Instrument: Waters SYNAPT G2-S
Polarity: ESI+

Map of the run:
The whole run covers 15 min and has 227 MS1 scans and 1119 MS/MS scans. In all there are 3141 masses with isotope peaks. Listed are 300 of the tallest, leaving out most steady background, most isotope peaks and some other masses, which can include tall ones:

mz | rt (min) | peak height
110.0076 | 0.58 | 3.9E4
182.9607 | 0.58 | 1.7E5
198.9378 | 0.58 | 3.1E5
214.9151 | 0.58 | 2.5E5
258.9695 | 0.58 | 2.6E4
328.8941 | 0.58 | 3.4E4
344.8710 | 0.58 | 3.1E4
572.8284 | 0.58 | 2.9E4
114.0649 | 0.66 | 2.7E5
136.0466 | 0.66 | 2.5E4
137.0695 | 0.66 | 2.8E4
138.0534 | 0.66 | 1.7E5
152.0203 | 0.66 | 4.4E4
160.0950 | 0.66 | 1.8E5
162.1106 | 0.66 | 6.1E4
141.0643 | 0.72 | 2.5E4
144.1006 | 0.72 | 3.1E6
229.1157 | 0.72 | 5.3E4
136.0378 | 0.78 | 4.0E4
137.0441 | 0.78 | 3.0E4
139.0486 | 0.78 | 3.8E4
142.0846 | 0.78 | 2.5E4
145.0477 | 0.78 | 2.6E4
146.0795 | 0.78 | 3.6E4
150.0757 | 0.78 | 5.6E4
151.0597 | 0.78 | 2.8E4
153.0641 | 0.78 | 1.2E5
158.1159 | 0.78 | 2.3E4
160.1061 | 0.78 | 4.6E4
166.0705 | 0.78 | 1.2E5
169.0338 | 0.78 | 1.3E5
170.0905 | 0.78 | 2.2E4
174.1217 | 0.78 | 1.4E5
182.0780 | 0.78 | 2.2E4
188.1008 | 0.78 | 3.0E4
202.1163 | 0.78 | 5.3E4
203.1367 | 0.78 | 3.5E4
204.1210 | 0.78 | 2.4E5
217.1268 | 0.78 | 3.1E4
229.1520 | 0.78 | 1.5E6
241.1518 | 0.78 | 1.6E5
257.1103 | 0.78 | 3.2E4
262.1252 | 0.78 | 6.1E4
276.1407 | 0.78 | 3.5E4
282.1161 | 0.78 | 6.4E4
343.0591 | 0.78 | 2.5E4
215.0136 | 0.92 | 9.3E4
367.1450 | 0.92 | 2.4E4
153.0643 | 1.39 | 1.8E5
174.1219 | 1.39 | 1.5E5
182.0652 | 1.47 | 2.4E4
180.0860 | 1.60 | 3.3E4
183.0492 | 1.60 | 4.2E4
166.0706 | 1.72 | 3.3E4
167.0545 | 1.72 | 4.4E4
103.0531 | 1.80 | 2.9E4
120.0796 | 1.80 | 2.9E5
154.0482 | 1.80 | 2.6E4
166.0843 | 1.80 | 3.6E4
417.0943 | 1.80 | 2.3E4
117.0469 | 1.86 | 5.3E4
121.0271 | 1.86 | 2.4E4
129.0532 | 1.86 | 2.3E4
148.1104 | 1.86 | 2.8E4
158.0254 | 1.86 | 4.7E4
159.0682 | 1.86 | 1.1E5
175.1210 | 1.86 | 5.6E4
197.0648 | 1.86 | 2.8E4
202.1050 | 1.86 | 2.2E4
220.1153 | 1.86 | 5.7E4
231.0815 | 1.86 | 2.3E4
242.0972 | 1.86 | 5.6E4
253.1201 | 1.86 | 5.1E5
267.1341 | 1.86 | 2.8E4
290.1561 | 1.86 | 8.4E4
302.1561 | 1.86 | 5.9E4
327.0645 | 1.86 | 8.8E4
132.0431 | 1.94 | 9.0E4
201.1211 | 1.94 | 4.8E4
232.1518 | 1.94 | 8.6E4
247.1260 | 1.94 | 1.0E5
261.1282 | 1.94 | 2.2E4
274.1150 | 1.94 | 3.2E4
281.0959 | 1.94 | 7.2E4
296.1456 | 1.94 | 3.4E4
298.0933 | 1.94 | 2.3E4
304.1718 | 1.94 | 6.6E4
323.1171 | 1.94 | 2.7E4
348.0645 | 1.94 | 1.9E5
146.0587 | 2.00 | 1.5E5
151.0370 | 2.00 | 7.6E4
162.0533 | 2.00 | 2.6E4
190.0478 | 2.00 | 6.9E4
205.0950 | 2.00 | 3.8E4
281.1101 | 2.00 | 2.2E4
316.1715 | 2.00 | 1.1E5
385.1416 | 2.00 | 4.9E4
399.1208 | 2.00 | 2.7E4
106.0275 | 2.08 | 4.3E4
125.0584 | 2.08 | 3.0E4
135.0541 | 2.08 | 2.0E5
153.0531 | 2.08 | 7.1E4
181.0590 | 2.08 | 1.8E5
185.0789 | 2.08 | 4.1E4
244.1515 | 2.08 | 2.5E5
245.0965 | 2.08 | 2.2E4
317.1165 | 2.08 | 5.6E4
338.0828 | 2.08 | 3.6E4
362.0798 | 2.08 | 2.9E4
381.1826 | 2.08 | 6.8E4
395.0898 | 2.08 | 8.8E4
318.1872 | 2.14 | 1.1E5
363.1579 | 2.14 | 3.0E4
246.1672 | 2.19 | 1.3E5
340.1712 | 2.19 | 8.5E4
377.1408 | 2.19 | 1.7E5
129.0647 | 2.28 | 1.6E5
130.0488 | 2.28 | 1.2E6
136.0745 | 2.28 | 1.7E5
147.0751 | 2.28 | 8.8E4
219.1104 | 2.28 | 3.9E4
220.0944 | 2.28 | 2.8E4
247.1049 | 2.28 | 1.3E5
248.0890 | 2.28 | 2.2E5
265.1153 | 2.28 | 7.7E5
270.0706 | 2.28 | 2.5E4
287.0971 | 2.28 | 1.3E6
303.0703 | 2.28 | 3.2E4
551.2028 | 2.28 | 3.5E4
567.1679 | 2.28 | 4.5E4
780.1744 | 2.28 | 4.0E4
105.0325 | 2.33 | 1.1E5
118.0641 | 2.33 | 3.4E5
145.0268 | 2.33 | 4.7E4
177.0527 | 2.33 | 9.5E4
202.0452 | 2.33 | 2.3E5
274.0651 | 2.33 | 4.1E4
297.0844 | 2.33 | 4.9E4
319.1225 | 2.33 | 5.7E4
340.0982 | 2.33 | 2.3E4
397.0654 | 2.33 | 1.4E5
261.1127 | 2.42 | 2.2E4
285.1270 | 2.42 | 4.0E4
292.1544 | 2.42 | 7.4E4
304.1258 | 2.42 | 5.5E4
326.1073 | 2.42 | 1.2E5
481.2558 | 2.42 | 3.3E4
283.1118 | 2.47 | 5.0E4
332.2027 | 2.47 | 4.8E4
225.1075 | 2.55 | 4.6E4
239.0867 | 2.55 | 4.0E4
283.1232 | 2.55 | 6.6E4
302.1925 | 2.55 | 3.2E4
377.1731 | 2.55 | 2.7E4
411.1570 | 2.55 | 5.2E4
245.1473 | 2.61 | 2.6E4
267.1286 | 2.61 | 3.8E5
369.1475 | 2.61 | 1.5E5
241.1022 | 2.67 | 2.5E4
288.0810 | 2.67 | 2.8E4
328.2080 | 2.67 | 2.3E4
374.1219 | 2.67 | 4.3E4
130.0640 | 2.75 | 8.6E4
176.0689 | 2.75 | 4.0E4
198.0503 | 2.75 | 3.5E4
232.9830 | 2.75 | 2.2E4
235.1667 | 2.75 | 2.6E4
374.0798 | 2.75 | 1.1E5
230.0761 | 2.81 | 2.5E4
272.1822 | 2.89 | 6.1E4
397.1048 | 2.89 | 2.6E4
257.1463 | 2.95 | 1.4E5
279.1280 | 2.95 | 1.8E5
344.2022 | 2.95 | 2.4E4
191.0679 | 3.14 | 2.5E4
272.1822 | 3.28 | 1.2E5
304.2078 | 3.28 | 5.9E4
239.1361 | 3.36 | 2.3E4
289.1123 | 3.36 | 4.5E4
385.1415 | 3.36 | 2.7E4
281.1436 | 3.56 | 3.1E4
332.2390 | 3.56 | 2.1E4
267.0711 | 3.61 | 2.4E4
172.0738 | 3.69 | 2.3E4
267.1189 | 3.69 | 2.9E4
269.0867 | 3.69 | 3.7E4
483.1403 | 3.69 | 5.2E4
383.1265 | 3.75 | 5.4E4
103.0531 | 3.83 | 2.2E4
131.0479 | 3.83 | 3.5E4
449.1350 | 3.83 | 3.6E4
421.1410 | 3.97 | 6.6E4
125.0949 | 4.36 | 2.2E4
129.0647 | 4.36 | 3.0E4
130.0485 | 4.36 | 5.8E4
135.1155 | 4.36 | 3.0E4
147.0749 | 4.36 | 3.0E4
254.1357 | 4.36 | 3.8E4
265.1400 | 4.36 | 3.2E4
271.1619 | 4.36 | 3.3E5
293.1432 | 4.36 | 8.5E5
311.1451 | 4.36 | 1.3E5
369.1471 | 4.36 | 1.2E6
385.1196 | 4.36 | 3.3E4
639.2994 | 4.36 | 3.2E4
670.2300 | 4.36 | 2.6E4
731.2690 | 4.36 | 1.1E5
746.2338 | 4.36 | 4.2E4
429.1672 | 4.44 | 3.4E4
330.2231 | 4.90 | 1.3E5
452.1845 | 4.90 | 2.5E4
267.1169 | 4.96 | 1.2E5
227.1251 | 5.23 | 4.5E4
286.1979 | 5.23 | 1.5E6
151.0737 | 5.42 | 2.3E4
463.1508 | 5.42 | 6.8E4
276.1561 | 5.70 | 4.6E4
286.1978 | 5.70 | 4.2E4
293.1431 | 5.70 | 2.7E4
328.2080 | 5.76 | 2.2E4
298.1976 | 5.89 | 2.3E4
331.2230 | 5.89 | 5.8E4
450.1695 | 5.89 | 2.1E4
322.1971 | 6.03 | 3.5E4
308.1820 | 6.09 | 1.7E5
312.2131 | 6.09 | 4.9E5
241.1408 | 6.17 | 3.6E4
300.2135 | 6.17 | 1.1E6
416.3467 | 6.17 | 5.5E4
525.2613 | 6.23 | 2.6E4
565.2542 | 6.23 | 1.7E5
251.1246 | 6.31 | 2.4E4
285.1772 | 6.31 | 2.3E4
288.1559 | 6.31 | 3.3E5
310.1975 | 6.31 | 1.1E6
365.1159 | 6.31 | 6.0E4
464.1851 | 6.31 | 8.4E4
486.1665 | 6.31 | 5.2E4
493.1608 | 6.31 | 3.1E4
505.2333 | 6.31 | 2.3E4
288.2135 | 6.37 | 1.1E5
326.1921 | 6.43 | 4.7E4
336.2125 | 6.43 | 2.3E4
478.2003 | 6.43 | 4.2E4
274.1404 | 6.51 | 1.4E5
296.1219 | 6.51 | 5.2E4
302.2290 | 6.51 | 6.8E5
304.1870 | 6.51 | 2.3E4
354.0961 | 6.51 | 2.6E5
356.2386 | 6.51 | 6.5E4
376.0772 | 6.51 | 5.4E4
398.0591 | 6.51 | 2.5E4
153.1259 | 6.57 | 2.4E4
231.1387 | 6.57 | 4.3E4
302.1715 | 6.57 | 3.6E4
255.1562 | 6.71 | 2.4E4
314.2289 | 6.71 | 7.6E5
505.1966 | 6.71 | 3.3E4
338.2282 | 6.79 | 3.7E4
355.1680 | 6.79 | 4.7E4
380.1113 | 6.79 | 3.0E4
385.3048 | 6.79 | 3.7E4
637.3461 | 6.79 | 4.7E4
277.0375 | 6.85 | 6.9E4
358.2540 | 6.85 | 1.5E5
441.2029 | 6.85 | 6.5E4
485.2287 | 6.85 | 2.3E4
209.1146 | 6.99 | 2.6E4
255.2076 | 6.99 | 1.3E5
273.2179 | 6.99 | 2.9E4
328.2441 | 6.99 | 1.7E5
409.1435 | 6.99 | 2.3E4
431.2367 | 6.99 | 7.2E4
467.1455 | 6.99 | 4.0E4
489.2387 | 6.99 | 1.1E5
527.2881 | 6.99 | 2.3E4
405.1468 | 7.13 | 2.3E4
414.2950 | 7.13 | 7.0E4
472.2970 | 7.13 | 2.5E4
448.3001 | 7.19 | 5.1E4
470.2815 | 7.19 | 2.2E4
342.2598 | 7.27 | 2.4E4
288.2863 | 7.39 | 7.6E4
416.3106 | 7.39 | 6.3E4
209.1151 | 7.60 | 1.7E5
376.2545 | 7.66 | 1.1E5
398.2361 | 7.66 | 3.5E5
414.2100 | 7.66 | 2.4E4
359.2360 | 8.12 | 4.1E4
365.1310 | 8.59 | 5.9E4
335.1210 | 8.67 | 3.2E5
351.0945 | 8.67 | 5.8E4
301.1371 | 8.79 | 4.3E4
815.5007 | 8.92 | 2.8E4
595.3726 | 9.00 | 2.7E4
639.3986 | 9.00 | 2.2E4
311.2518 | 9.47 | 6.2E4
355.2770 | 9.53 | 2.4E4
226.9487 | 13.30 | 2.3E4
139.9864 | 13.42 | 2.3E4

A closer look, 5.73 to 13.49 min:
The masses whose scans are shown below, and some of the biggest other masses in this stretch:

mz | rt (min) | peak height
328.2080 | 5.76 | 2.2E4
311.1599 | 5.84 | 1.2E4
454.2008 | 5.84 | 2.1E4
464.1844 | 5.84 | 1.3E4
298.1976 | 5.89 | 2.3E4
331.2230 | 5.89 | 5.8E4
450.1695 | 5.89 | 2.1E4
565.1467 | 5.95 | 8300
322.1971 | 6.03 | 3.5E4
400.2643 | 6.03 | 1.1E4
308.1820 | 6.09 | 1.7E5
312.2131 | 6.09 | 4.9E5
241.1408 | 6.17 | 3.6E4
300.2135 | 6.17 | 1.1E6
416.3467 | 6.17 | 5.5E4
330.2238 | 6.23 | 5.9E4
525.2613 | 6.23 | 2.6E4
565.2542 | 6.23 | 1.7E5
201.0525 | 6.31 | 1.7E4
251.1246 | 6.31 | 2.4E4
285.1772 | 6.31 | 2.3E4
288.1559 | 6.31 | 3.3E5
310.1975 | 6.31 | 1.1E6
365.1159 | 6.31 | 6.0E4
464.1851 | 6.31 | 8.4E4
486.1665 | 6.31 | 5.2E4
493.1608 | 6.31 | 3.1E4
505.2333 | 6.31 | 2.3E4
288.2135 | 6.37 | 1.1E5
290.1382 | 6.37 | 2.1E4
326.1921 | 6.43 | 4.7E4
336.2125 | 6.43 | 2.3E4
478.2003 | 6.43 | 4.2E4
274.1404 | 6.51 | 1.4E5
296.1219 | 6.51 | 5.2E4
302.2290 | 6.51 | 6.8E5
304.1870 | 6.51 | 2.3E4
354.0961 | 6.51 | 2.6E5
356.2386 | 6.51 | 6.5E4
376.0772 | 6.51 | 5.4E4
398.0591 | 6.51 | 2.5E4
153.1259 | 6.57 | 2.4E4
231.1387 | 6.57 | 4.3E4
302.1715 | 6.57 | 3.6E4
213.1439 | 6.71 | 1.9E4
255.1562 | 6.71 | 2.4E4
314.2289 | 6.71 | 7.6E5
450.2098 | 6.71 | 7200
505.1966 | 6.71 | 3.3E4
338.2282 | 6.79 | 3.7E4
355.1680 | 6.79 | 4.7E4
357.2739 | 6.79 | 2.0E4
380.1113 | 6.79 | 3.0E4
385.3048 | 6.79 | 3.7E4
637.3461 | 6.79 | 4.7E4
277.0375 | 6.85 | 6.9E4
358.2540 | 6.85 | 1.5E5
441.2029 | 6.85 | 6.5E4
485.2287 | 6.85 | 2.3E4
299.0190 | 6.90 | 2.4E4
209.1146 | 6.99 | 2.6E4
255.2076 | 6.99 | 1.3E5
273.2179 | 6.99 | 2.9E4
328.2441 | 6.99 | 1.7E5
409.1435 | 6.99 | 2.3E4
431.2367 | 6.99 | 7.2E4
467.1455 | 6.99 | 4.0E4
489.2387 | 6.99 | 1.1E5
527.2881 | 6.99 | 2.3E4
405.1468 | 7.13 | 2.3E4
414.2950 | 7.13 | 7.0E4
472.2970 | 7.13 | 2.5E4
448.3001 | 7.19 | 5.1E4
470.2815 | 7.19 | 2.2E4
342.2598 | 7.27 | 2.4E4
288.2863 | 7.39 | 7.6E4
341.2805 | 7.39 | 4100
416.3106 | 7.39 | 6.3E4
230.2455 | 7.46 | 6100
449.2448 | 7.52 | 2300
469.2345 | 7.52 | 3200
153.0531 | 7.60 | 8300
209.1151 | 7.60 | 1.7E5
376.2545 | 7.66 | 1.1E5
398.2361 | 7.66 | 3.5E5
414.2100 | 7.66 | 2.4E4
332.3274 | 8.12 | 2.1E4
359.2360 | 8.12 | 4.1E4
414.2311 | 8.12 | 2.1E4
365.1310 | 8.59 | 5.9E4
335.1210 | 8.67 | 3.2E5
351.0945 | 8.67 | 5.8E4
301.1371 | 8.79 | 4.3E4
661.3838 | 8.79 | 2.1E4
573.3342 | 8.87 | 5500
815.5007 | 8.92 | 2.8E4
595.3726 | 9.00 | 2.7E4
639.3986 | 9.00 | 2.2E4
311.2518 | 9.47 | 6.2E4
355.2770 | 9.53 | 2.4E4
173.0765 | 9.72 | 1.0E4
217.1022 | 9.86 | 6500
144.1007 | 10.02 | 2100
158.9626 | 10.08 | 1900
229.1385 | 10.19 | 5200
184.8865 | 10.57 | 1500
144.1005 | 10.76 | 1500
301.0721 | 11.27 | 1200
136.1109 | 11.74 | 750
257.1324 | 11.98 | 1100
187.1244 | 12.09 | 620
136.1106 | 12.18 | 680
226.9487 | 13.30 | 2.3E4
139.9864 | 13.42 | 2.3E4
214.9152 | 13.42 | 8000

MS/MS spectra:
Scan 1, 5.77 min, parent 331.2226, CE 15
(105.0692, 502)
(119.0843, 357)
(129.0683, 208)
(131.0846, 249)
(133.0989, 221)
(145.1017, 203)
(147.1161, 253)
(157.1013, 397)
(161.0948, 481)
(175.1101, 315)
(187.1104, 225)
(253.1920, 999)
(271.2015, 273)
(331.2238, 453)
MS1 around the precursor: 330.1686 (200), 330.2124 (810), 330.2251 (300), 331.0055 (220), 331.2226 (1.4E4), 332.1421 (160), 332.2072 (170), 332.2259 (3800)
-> Ranked ion formulas (unconfirmed): C19H32NaO3+, score 0.24. Precursor loses C2H4O2 to 271.2015. Fragments with one fitting formula: 157.1013 C12H13+, 145.1017 C11H13+.

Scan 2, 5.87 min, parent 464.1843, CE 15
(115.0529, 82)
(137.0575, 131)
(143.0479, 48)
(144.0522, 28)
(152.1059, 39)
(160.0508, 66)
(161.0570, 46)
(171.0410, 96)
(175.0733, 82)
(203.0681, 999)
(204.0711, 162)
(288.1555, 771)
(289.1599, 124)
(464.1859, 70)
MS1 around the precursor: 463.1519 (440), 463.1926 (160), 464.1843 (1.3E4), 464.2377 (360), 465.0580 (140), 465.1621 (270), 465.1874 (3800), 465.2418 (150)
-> Ranked ion formulas (unconfirmed): C22H30N3O6S+, score 0.11. Precursor loses C6H8O6 to 288.1555.

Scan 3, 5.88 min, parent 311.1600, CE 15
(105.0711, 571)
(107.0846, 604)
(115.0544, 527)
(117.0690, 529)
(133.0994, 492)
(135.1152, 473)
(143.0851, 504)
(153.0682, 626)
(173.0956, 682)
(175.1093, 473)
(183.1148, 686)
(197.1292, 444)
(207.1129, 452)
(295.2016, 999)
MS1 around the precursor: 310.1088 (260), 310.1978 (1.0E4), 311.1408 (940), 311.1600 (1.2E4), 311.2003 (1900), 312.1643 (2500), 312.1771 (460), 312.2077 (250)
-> Fragments with one fitting formula: 115.0544 C9H7+, 105.0711 C8H9+.

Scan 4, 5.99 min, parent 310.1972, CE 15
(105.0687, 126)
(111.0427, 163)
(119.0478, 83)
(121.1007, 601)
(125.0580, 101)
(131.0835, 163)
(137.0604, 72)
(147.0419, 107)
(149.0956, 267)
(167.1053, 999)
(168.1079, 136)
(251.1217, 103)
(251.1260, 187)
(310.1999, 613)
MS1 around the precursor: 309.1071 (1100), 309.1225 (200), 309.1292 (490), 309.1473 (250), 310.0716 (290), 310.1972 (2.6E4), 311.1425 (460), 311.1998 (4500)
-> Precursor loses C3H9N to 251.1260.

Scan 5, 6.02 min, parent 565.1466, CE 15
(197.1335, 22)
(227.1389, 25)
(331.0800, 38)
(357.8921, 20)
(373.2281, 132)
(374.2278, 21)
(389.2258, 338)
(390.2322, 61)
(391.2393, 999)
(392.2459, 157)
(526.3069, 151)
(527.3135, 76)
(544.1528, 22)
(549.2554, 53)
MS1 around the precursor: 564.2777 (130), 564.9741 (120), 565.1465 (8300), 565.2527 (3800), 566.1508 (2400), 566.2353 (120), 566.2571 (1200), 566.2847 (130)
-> Best ion formula, uncertain: C26H31KNaO10+. Another ion of the same compound would help confirm this. Some main peaks are unassigned, so the spectrum may be mixed.

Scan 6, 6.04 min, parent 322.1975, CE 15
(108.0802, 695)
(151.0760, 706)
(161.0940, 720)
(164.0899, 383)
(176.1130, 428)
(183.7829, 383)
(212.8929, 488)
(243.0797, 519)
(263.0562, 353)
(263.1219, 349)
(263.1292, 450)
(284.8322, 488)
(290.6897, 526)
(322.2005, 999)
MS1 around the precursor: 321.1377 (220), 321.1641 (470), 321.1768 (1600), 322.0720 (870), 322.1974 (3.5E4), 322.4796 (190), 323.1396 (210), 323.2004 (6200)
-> Best ion formula, uncertain: C16H29NNaO4+. Another ion of the same compound would help confirm this. Some main peaks are unassigned, so the spectrum may be mixed.

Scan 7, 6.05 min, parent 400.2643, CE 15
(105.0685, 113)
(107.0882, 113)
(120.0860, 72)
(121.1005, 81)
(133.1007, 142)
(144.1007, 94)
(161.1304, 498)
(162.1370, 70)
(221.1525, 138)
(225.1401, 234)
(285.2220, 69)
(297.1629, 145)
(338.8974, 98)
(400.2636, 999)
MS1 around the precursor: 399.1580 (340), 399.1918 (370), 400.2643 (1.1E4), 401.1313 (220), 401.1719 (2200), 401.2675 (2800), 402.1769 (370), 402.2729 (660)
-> Unknown.

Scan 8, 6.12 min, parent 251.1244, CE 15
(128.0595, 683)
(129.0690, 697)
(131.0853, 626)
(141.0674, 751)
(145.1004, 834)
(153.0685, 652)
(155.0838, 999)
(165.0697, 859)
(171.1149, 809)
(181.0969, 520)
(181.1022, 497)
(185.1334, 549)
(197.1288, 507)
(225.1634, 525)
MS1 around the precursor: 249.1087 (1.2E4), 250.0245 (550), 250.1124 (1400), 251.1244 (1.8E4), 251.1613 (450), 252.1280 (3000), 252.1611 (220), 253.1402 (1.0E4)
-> Not annotated.

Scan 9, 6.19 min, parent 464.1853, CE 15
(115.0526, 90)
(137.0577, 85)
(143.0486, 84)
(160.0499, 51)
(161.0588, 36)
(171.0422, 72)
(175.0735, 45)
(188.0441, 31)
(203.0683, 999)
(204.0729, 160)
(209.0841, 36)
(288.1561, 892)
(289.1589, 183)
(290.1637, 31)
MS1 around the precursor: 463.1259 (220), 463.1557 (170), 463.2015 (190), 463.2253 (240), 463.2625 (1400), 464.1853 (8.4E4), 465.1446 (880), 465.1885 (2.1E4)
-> Ranked ion formulas (unconfirmed): C22H30N3O6S+, score 0.28. Precursor loses C6H8O6 to 288.1561.

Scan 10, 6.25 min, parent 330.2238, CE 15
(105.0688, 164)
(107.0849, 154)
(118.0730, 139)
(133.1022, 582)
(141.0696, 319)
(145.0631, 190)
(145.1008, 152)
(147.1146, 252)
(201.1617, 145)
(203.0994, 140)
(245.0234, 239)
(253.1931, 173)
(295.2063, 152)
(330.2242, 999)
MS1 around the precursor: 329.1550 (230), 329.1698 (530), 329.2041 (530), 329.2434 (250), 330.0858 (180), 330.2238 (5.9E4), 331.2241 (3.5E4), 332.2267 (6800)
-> Fragments with one fitting formula: 133.1022 C10H13+.

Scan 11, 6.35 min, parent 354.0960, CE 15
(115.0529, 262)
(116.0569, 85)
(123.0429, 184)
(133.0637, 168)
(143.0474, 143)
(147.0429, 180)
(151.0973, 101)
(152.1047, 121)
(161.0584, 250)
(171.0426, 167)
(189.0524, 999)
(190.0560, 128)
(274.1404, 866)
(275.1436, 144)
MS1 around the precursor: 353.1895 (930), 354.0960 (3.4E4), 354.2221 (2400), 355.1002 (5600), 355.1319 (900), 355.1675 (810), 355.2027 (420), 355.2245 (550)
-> Ranked ion formulas (unconfirmed): C11H20N3O8S+, score 0.12. Precursor loses SO3 to 274.1404.

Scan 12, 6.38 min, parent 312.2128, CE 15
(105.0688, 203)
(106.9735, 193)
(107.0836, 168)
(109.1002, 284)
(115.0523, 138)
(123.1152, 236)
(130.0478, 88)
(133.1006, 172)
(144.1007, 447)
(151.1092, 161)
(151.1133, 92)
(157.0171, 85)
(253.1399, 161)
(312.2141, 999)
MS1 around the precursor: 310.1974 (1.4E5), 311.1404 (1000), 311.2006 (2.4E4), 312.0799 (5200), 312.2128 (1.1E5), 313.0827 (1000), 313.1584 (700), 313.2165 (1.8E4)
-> Precursor loses C3H9N to 253.1399. Fragments with one fitting formula: 151.1133 C10H15O+.

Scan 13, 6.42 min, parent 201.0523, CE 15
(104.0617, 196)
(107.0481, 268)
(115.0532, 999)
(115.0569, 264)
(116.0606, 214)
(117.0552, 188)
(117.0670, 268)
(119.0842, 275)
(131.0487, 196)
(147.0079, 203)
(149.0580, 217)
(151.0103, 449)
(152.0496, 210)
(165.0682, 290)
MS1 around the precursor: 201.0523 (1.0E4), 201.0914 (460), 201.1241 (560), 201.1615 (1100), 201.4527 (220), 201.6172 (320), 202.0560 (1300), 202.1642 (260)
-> Precursor loses C3H2O3 to 115.0532. Fragments with one fitting formula: 117.0552 C5H9O3+.

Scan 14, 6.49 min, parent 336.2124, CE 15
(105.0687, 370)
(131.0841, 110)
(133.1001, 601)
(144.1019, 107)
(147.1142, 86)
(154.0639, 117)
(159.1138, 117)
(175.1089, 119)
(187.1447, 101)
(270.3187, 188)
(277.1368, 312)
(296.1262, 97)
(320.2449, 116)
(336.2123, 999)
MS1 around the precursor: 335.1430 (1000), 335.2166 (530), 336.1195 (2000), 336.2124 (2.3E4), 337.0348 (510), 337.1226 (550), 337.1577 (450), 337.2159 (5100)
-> Best ion formula, uncertain: C17H31NNaO4+. Another ion of the same compound would help confirm this. Confidence 0.70.
Assigned peaks:
- 336.2123 C17H31NNaO4+ (precursor)
- 175.1089 C10H16NaO+
- 144.1019 C7H14NO2+

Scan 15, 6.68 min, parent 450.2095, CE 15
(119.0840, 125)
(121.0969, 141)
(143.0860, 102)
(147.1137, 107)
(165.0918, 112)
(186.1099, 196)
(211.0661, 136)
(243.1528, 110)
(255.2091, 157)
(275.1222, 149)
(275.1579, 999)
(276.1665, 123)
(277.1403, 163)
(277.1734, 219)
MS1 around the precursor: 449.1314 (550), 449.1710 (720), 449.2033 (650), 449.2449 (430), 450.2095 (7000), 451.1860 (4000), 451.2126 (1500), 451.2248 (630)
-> Fragments with one fitting formula: 143.0860 C11H11+.

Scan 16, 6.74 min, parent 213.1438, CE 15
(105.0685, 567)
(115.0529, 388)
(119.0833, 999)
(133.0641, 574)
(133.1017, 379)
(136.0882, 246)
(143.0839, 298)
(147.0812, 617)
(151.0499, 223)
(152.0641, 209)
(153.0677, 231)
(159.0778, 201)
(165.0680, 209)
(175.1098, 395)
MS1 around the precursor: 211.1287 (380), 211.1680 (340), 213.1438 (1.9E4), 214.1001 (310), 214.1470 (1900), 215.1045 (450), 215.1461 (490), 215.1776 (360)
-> No confident match or formula.

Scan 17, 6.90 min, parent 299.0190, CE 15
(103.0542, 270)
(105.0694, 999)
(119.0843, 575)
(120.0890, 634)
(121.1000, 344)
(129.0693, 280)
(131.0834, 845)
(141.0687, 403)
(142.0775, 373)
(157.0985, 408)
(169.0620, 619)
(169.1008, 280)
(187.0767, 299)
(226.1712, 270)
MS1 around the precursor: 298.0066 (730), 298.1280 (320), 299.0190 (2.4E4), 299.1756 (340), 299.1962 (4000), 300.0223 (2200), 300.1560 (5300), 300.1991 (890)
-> Unknown.

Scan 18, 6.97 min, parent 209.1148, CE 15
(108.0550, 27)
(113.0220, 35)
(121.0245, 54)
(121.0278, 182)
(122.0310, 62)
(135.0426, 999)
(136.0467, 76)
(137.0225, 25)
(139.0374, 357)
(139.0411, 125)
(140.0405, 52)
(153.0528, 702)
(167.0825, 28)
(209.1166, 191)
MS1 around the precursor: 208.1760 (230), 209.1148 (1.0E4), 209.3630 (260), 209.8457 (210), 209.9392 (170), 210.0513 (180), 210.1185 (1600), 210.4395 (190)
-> Precursor loses C4H8 to 153.0528.

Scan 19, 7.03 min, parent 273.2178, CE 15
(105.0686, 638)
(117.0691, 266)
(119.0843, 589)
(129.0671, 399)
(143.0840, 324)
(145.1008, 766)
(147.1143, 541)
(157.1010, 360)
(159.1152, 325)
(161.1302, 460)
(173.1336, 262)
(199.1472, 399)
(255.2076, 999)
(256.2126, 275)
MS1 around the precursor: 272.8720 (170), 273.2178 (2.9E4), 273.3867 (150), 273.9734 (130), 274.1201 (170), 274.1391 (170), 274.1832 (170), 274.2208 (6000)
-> Best ion formula, uncertain: C14H29N2O3+. The call may need more than this one scan. Confidence 0.56.
Assigned peaks:
- 255.2076 C14H27N2O2+ (H2O lost)
- 173.1336 C13H17+
- 147.1143 C6H15N2O2+
- 145.1008 C11H13+
- 129.0671 C5H9N2O2+
- 119.0843 C9H11+
- 117.0691 C9H9+
- 105.0686 C8H9+

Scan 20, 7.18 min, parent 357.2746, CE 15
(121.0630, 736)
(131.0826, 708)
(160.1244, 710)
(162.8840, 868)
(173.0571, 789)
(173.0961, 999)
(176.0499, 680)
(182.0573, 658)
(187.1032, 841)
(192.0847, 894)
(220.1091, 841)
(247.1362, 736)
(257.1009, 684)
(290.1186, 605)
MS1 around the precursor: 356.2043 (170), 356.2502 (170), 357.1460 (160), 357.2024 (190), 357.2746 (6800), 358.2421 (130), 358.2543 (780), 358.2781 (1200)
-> Best ion formula, uncertain: C19H37N2O4+. Another ion of the same compound would help confirm this.

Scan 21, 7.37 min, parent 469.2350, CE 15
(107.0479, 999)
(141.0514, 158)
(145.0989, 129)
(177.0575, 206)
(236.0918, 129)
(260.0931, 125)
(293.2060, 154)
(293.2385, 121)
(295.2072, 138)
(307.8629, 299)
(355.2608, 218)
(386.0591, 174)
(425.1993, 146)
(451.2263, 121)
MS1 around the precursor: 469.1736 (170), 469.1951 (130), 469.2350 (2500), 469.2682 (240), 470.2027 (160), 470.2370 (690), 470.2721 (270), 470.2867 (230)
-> Best ion formula, uncertain: C26H38KO5+. Another ion of the same compound would help confirm this.

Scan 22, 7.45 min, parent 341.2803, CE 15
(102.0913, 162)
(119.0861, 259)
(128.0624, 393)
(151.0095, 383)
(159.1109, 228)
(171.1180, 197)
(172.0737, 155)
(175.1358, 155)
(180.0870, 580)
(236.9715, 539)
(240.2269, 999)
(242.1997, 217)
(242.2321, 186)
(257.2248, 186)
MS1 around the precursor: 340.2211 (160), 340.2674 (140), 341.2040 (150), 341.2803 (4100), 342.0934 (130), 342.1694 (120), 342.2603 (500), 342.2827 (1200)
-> Composition C24H37O+; not identified further. May be an in-source fragment. Some main peaks are unassigned, so the spectrum may be mixed.

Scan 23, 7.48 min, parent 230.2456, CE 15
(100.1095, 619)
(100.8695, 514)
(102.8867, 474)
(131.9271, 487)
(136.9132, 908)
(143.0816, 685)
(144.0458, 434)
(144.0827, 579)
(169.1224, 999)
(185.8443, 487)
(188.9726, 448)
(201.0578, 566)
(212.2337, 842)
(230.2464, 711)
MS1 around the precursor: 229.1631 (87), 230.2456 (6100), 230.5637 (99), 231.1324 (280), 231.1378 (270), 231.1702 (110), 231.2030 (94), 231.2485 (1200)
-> Best ion formula, uncertain: C14H32NO+. This scan alone may not settle the call. Some main peaks are unassigned, so the spectrum may be mixed.

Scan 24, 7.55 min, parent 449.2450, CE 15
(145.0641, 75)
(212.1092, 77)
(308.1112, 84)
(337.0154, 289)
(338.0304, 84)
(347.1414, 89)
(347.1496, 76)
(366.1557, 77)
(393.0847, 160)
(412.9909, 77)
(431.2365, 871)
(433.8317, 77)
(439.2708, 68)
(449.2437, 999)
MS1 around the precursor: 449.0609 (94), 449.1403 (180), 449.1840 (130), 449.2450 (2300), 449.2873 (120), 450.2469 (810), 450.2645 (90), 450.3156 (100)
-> Precursor loses H2O to 431.2365.

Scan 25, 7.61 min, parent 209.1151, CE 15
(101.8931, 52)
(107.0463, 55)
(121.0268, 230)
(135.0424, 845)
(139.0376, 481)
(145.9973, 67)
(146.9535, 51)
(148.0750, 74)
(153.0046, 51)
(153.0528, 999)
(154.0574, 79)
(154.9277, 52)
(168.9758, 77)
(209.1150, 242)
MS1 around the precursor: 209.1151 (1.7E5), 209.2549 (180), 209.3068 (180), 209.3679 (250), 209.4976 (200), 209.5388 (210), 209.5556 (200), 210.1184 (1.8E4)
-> Composition C12H17O3+; not identified further. This scan alone may not settle the call. Some main peaks are unassigned, so the spectrum may be mixed.

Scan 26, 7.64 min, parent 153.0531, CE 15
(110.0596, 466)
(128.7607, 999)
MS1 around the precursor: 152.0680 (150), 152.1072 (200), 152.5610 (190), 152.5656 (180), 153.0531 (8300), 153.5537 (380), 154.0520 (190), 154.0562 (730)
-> Best ion formula, uncertain: C8H9O3+. This scan alone may not settle the call. Some main peaks are unassigned, so the spectrum may be mixed.

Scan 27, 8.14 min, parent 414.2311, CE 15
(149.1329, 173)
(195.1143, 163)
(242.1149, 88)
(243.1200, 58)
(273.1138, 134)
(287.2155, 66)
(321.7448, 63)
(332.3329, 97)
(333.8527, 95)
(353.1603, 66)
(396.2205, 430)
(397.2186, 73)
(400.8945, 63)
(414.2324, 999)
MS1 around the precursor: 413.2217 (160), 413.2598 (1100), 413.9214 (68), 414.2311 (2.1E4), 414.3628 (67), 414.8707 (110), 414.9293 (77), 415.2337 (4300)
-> Precursor loses H2O to 396.2205. Fragments with one fitting formula: 149.1329 C11H17+.

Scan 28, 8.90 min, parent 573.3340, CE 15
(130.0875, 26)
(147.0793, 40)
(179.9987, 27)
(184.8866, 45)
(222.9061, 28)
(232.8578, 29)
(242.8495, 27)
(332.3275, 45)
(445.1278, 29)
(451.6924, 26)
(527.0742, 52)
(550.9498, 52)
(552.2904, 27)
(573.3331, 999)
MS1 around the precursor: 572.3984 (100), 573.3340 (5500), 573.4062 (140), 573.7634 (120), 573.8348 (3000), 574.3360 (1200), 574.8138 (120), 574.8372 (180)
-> Reads as multiply charged ion. Another ion of the same compound would help confirm this. Confidence 0.90.

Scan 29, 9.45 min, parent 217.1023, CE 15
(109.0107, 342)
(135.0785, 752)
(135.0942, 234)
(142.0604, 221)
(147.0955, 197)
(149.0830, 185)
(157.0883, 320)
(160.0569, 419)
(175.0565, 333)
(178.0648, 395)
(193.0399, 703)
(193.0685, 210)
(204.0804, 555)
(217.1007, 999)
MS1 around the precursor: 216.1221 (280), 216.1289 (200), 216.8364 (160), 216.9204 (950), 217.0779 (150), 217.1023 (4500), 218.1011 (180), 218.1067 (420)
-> Precursor loses C3H6 to 175.0565. Fragments with one fitting formula: 142.0604 C5H8N3O2+.

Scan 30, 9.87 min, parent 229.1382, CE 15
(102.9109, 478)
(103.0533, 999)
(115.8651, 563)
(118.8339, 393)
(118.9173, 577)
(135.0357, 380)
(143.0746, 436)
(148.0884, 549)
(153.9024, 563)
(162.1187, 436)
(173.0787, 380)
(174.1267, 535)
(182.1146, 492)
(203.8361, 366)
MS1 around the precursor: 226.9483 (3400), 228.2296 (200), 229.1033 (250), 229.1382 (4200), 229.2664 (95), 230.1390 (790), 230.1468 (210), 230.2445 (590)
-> No confident match or formula.

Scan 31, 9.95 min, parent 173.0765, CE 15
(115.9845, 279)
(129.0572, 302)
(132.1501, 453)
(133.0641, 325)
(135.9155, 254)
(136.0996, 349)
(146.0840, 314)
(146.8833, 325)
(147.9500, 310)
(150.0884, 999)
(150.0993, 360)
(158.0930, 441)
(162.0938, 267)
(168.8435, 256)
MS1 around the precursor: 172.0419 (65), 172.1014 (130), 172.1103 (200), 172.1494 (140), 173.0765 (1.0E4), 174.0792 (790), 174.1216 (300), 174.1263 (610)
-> No annotation.

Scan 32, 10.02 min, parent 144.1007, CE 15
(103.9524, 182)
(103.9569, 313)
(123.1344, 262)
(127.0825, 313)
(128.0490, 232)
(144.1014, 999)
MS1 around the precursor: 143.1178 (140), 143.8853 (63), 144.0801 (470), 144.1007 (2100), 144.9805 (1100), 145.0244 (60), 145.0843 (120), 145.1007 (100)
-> Best ion formula, uncertain: C7H14NO2+. This scan alone may not settle the call. Some main peaks are unassigned, so the spectrum may be mixed.

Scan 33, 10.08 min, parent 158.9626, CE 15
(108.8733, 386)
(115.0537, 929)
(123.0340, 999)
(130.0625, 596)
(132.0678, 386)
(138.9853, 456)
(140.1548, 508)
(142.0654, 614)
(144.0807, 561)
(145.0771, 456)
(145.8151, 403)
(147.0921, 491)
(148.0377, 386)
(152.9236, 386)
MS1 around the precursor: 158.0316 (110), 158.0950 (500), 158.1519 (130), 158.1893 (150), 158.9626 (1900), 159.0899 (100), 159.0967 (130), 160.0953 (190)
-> Unknown.

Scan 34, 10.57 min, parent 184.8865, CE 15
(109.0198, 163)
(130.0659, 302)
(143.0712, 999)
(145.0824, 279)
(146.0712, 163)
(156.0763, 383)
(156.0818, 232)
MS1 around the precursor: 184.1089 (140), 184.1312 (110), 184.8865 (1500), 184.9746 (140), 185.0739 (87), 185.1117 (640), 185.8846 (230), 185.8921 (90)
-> No confident match or formula.

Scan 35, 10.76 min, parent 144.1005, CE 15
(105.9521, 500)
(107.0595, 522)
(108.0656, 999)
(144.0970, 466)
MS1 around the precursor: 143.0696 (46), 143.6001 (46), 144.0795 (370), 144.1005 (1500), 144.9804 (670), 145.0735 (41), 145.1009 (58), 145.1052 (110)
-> Best ion formula, uncertain: C7H14NO2+. This scan alone may not settle the call. Some main peaks are unassigned, so the spectrum may be mixed.

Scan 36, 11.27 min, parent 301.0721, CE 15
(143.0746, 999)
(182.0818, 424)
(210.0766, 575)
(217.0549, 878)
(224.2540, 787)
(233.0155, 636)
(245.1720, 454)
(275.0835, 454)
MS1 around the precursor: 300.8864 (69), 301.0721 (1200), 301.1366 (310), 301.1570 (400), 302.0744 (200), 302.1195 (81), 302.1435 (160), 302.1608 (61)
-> Best ion formula, uncertain: C18H15NaOP+. Another ion of the same compound would help confirm this. Some main peaks are unassigned, so the spectrum may be mixed. The spectrum may be mixed.

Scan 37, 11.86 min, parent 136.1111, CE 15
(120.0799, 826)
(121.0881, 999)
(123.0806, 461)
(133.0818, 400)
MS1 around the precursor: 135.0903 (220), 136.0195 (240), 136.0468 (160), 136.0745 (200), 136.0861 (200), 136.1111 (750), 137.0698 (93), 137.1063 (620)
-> Best ion formula, uncertain: C9H14N+. Confidence 0.51. The spectrum may be mixed.
Assigned peaks:
- 120.0799 C8H10N+ (CH4 lost)

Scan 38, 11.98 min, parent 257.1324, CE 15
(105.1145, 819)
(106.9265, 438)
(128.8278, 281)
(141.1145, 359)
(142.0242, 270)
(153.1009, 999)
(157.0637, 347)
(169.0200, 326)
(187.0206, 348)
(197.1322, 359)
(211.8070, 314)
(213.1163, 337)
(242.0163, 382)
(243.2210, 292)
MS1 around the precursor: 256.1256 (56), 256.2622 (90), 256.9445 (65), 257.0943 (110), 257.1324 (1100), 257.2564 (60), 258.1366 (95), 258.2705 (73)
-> Fragments with one fitting formula: 105.1145 C3H13N4+.

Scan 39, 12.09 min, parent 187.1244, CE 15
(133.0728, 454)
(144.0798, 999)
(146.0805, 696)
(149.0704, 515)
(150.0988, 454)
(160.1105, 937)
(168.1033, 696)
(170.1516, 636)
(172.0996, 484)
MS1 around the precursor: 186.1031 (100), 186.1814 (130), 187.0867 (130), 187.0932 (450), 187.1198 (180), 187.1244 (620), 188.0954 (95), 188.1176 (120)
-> Best ion formula, uncertain: C12H15N2+. This scan alone may not settle the call. Some main peaks are unassigned, so the spectrum may be mixed. The spectrum may be mixed.

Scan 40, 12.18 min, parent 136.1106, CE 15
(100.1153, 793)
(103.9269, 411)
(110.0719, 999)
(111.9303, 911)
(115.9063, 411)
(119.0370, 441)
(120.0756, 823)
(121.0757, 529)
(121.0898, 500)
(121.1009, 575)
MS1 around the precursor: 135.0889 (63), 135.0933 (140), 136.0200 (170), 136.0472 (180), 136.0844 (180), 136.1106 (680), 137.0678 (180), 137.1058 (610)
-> Best ion formula, uncertain: C9H14N+. This scan alone may not settle the call. Some main peaks are unassigned, so the spectrum may be mixed. The spectrum may be mixed.

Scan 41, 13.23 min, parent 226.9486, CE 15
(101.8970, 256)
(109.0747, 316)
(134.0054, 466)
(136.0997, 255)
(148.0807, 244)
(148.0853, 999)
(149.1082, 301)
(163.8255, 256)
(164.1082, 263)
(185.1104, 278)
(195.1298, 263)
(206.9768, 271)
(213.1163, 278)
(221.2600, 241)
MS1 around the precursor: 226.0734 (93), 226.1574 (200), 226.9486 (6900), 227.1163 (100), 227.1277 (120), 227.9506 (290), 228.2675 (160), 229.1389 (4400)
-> Unassigned.

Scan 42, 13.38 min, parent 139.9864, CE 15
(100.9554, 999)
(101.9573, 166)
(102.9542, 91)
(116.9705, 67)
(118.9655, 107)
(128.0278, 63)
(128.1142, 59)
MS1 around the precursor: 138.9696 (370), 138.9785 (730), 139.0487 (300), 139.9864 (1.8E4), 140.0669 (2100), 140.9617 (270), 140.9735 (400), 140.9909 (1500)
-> Reads as inorganic or metal-containing ion. Confidence 0.80.

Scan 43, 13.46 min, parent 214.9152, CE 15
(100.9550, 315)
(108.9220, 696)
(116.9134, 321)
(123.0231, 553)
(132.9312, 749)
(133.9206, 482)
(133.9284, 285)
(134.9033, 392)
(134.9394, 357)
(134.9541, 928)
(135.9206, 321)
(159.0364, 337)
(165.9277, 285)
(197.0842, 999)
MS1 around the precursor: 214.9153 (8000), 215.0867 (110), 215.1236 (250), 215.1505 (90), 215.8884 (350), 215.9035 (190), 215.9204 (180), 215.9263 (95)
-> Reads as inorganic or metal-containing ion. This scan alone may not settle the call. Confidence 0.73.

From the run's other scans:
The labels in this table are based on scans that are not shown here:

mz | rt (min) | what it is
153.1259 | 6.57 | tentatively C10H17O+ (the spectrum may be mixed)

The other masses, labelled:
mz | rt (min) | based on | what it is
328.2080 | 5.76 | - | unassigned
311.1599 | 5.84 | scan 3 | unassigned
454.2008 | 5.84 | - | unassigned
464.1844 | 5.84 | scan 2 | unassigned
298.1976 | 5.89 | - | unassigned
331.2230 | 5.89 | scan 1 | unassigned
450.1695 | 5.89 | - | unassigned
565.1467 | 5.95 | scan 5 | tentatively C26H31KNaO10+ (the spectrum may be mixed)
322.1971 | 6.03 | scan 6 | tentatively C16H29NNaO4+ (the spectrum may be mixed)
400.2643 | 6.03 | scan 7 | unassigned
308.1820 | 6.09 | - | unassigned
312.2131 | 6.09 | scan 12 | unassigned
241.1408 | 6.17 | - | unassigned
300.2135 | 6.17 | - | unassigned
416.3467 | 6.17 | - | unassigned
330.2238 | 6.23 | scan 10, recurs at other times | unassigned (perhaps background, or a peak's tail)
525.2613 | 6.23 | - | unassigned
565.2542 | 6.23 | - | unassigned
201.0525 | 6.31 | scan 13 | unassigned
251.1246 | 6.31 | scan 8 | unassigned
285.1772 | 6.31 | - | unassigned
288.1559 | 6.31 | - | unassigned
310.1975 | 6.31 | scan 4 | unassigned
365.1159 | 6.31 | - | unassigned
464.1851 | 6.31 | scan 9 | unassigned
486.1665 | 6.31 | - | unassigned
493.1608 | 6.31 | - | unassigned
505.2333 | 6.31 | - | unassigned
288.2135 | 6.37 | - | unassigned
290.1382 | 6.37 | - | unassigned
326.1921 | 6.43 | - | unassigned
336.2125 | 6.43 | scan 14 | tentatively C17H31NNaO4+
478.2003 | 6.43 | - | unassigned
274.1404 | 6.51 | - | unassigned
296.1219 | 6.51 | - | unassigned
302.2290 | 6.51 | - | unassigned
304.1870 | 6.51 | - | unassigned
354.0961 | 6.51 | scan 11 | unassigned
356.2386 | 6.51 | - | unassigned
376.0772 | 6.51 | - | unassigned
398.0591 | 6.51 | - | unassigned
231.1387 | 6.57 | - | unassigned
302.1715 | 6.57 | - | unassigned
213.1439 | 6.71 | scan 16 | unassigned
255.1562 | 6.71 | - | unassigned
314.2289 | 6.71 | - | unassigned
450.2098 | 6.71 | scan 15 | unassigned
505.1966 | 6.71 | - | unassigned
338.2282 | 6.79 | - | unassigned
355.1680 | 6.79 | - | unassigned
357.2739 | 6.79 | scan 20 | tentatively C19H37N2O4+
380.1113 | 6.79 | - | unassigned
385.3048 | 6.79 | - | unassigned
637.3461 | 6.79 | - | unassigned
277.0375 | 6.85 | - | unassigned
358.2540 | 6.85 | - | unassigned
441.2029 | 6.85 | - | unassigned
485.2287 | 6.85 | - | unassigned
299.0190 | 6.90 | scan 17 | unassigned
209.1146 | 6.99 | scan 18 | unassigned
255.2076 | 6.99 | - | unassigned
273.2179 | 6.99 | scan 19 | tentatively C14H29N2O3+
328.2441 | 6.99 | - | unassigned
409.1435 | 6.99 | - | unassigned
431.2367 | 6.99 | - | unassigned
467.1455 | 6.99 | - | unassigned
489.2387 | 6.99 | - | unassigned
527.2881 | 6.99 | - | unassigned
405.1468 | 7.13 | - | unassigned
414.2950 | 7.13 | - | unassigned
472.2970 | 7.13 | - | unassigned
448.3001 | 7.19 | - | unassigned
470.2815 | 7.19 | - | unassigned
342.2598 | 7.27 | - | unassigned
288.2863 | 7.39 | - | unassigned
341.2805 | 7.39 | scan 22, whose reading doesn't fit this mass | unassigned
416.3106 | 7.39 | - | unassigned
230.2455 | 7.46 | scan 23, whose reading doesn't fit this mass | unassigned
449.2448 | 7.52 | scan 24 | unassigned
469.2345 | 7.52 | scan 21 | tentatively C26H38KO5+
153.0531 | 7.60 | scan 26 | tentatively C8H9O3+ (the spectrum may be mixed)
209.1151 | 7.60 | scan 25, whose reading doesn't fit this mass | unassigned
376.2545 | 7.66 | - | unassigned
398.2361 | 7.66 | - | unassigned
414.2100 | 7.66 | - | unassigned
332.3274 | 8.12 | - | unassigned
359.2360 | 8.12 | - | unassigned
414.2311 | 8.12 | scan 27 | unassigned
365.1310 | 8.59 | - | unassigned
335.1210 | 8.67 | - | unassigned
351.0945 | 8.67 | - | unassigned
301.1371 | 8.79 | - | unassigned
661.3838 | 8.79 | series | probably a PEG-type polymer or detergent, in a series 44.026 Da apart in neutral mass
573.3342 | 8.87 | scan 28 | probably a multiply charged ion, in a PEG-type series, so probably a contaminant
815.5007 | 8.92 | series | probably a PEG-type polymer or detergent, in a series 44.026 Da apart in neutral mass
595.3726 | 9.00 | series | probably a PEG-type polymer or detergent, in a series 44.026 Da apart in neutral mass
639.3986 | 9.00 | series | probably a PEG-type polymer or detergent, in a series 44.026 Da apart in neutral mass
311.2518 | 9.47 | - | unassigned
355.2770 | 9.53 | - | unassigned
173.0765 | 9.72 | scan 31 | unassigned
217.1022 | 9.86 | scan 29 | unassigned
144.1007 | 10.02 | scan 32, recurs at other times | tentatively C7H14NO2+ (the spectrum may be mixed) (perhaps background, or a peak's tail)
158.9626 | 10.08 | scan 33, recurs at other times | unassigned (perhaps background, or a peak's tail)
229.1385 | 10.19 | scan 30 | unassigned
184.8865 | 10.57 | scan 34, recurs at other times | unassigned (perhaps background, or a peak's tail)
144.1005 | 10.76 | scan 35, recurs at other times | tentatively C7H14NO2+ (the spectrum may be mixed) (perhaps background, or a peak's tail)
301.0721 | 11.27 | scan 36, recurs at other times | tentatively C18H15NaOP+ (the spectrum may be mixed) (perhaps background, or a peak's tail)
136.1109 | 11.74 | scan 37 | tentatively C9H14N+ (the spectrum may be mixed)
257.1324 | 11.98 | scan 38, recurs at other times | unassigned (perhaps background, or a peak's tail)
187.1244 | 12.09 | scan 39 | tentatively C12H15N2+ (the spectrum may be mixed)
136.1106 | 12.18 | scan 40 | tentatively C9H14N+ (the spectrum may be mixed)
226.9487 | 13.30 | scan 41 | unassigned
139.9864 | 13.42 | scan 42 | probably an inorganic or metal-containing ion
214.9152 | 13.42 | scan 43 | probably an inorganic or metal-containing ion